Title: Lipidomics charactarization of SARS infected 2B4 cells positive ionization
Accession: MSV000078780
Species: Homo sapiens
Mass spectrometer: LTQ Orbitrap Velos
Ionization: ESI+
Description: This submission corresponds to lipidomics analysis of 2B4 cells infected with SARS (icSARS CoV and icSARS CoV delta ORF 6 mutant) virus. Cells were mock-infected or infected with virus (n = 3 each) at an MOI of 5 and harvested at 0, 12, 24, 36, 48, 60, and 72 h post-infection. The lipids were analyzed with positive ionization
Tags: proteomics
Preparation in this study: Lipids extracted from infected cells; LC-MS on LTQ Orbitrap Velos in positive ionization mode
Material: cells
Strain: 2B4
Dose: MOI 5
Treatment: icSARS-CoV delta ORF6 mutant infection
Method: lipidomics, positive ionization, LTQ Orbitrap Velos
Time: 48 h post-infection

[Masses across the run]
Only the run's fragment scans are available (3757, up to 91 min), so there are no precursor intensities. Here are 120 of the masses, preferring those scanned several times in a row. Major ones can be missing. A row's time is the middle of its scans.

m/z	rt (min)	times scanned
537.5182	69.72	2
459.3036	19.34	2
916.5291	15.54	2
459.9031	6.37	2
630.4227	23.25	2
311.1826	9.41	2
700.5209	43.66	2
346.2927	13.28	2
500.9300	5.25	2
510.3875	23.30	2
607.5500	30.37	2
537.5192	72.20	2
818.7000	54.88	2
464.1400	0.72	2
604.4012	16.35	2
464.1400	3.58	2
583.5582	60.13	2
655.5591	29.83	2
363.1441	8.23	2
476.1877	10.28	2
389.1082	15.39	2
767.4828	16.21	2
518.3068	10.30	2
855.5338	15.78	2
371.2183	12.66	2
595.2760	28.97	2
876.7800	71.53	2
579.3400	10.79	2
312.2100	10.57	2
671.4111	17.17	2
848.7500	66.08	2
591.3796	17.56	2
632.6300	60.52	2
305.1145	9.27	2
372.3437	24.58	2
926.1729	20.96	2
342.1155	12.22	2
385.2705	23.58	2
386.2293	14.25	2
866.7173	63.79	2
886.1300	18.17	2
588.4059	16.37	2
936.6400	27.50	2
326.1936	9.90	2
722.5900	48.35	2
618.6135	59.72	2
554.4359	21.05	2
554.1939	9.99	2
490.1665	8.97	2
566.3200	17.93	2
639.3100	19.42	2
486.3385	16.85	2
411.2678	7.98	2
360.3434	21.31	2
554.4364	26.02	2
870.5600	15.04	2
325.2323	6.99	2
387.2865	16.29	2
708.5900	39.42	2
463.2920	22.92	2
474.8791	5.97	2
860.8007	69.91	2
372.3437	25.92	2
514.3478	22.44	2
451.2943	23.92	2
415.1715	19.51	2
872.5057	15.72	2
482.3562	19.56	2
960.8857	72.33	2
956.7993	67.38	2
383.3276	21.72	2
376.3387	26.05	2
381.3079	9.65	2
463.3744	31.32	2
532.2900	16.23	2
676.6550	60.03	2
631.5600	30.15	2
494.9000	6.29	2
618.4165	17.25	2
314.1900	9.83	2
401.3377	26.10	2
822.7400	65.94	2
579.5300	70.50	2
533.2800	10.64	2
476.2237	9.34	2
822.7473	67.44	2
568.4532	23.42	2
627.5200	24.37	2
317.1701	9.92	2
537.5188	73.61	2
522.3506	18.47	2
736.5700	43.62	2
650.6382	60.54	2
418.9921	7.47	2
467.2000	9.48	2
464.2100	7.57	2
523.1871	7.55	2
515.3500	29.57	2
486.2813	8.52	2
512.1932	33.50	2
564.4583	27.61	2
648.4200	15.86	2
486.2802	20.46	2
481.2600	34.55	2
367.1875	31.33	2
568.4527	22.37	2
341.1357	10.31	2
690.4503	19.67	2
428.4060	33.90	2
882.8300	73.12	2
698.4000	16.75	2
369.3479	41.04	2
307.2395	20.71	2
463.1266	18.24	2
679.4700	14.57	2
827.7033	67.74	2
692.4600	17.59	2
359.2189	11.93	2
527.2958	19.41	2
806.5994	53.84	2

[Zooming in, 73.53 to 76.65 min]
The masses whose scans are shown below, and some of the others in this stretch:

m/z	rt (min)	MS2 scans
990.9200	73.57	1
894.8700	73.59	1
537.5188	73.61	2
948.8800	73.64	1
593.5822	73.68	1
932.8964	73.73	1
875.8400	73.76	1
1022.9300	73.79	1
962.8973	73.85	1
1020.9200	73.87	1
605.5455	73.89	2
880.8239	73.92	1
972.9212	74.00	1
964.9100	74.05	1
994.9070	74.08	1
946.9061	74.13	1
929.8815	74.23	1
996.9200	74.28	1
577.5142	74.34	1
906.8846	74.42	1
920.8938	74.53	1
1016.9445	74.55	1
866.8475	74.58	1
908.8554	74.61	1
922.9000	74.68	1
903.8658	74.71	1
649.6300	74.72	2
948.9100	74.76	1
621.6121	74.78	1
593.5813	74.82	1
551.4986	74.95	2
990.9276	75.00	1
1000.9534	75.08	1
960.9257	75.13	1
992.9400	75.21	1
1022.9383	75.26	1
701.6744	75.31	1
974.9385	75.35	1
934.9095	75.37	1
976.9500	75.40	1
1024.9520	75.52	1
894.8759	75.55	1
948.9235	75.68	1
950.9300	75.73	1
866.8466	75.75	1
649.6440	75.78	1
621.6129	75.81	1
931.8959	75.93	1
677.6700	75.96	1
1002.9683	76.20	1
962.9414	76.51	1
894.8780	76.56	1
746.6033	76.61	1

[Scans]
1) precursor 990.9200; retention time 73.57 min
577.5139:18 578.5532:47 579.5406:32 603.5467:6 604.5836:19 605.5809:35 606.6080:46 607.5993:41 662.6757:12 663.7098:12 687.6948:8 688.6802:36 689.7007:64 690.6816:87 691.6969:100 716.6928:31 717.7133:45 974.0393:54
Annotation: Ion formula probably C63H122NO6+. The selected precursor is its M+2 isotope peak.

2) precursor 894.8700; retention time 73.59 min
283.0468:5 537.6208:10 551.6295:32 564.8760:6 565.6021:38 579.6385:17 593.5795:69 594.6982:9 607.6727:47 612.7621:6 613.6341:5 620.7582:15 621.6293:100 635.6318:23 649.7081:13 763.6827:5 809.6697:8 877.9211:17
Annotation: Ion formula probably C57H114NO5+. The selected precursor is its M+2 isotope peak.

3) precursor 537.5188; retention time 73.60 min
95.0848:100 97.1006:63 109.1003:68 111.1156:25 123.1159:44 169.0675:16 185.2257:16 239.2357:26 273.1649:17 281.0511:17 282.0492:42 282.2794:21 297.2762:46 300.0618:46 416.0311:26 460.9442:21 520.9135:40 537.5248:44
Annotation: Candidate ion formulas, none certain: C35H69O3+, score 0.51. The first would be C35H68O3 as [M+H]+. Assuming C35H69O3+: fragment formulas: 297.2762 C19H37O2+, 239.2357 C16H31O+, 185.2257 C13H29+, 123.1159 C9H15+, 111.1156 C8H15+, 109.1003 C8H13+, 97.1006 C7H13+, 95.0848 C7H11+.

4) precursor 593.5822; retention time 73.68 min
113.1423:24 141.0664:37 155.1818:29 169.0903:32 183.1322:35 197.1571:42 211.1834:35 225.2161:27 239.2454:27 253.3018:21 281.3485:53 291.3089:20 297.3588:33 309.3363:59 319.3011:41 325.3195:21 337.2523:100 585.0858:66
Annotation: Ion formula probably C39H77O3+. A better scan would help confirm this. Some main peaks are unassigned, so the spectrum may be mixed.

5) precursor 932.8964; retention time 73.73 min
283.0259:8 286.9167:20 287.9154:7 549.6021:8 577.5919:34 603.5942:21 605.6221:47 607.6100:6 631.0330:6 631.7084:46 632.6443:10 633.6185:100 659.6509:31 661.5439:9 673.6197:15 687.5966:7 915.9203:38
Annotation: Ion formula probably C60H118NO5+. A better scan would help confirm this.

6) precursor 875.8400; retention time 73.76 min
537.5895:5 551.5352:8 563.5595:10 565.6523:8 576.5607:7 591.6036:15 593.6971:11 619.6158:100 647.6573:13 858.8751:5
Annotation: Ion formula probably C57H111O5+. A better scan would help confirm this. Some main peaks are unassigned, so the spectrum may be mixed.

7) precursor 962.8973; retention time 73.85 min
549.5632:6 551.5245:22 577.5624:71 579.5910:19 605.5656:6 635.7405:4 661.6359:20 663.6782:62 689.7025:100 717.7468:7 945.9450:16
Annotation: Ion formula probably C61H120NO6+. A better scan would help confirm this.

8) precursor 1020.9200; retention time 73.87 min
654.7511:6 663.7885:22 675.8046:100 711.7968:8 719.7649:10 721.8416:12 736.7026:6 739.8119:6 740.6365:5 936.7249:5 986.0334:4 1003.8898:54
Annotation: Ion formula probably C67H122NO5+. Another ion of the same compound would help confirm this.

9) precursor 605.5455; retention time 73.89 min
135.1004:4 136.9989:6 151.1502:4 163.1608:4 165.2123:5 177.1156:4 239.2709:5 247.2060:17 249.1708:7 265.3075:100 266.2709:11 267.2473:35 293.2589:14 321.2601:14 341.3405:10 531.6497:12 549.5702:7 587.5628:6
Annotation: Composition C39H73O4+; not identified further. A better scan would help confirm this.

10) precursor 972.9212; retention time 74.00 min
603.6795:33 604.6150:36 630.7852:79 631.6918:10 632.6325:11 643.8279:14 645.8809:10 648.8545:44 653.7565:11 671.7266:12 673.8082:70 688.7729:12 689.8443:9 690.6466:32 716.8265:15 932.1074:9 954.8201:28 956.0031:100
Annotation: Ion formula probably C63H122NO5+. A better scan would help confirm this.

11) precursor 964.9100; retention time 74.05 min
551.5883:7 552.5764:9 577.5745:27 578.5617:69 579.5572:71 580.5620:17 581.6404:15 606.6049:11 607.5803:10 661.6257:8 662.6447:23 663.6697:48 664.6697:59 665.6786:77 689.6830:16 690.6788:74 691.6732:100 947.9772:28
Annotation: Ion formula probably C61H120NO6+. The selected precursor is its M+2 isotope peak.

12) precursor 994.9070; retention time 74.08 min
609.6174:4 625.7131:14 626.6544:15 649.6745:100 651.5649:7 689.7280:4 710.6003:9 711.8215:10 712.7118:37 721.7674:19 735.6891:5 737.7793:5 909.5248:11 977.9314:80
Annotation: Ion formula probably C63H121NNaO5+. Another ion of the same compound would help confirm this.

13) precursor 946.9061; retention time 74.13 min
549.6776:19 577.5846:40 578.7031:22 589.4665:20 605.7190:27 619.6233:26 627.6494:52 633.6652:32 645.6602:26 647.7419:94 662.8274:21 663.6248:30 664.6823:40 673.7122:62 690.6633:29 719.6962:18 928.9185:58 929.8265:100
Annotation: Ion formula probably C61H120NO5+. A better scan would help confirm this.

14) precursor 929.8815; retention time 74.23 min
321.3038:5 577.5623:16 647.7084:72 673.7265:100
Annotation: Ion formula probably C61H117O5+. A better scan would help confirm this.

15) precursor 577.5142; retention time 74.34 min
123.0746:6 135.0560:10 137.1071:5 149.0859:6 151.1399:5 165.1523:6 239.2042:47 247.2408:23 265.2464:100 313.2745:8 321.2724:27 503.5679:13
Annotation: Ion formula probably C37H69O4+.

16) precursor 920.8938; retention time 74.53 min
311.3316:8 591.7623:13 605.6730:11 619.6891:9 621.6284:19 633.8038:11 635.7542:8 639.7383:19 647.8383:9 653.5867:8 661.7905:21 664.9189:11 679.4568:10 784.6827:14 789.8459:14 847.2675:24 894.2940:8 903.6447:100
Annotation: Ion formula probably C59H118NO5+. A better scan would help confirm this.

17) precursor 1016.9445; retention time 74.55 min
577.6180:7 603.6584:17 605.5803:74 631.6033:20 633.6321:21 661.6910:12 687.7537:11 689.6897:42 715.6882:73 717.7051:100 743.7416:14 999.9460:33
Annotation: Composition C65H126NO6+; not identified further. A better scan would help confirm this. Estimated probability 0.93.
Peak formulas, by exact mass: 605.5803: C40H77O3+; 715.6882: C48H91O3+; 717.7051: C48H93O3+; 999.9460: C65H125NO5+•

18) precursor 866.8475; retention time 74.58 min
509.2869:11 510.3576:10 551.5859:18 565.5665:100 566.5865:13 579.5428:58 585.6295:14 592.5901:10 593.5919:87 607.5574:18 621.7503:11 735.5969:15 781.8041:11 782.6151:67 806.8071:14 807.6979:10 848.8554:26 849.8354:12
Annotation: Ion formula probably C55H112NO5+.

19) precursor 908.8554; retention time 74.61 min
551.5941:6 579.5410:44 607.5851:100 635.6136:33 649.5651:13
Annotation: Composition C57H114NO6+; not identified further. Estimated probability 1.00.

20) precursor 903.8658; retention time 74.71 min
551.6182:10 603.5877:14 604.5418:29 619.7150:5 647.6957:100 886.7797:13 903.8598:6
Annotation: Ion formula probably C59H115O5+. Another ion of the same compound would help confirm this.

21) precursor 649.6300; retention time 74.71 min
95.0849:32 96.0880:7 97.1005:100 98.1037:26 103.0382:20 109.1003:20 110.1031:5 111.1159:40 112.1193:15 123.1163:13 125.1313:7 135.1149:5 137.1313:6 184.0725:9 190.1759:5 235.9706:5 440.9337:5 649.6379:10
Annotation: Fragments with one fitting formula: 137.1313 C10H17+, 125.1313 C9H17+, 123.1163 C9H15+, 111.1159 C8H15+, 109.1003 C8H13+, 103.0382 C4H7O3+, 97.1005 C7H13+, 95.0849 C7H11+.

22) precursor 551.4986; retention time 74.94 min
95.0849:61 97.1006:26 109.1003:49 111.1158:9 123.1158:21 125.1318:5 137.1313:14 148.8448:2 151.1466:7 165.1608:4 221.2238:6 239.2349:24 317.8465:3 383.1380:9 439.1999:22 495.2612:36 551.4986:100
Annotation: Composition C35H67O4+; not identified further. Estimated probability 1.00.
Peak formulas, by exact mass: 95.0849: C7H11+; 97.1006: C7H13+; 109.1003: C8H13+; 111.1158: C8H15+; 123.1158: C9H15+; 125.1318: C9H17+; 137.1313: C10H17+; 151.1466: C11H19+; 221.2238: C16H29+; 239.2349: C16H31O+; 551.4986: C35H67O4+ precursor

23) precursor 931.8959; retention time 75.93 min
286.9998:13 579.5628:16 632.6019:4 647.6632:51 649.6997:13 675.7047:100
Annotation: Ion formula probably C61H119O5+. A better scan would help confirm this.

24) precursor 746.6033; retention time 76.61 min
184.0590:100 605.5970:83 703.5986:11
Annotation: Losses from the precursor: HNCO to 703.5986. Candidate ion formulas, none certain: C49H80NO4+, score 0.27.

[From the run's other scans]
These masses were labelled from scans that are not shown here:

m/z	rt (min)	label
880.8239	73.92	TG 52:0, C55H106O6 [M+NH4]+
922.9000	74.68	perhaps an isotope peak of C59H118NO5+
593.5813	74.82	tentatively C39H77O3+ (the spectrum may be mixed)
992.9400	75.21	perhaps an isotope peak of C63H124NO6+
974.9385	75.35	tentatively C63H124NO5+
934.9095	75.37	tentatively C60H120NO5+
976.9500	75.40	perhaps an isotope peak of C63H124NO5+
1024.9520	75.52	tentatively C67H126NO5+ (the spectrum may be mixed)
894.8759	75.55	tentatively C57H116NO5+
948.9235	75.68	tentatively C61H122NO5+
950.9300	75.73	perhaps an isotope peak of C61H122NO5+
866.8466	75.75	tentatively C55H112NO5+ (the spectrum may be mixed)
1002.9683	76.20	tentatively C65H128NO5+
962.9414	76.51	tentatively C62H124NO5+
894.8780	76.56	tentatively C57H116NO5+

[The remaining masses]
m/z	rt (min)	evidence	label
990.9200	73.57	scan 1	perhaps an isotope peak of C63H122NO6+
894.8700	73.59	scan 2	perhaps an isotope peak of C57H114NO5+
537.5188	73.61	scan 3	unknown
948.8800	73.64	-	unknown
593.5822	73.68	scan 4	tentatively C39H77O3+ (the spectrum may be mixed)
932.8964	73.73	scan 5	tentatively C60H118NO5+
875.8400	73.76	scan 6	tentatively C57H111O5+ (the spectrum may be mixed)
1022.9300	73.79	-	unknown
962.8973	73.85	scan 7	tentatively C61H120NO6+
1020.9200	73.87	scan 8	tentatively C67H122NO5+
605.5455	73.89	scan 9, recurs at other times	probably C39H73O4+ (perhaps background, or a peak's tail)
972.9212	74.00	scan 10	tentatively C63H122NO5+
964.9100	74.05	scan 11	perhaps an isotope peak of C61H120NO6+
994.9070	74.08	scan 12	tentatively C63H121NNaO5+
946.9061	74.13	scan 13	tentatively C61H120NO5+
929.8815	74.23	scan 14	tentatively C61H117O5+
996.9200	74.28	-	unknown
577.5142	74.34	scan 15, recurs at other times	tentatively C37H69O4+ (perhaps background, or a peak's tail)
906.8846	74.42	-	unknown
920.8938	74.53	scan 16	tentatively C59H118NO5+
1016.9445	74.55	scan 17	probably C65H126NO6+
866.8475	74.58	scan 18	tentatively C55H112NO5+
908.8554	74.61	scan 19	C57H114NO6+
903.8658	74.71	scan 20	tentatively C59H115O5+
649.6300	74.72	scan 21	unknown
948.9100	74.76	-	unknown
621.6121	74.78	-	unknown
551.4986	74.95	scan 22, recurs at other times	C35H67O4+ (perhaps background, or a peak's tail)
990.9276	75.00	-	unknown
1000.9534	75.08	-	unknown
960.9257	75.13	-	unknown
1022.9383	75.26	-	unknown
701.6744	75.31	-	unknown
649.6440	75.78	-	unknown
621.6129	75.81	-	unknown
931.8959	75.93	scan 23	tentatively C61H119O5+
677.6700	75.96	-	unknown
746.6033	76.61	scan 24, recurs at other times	unknown (perhaps background, or a peak's tail)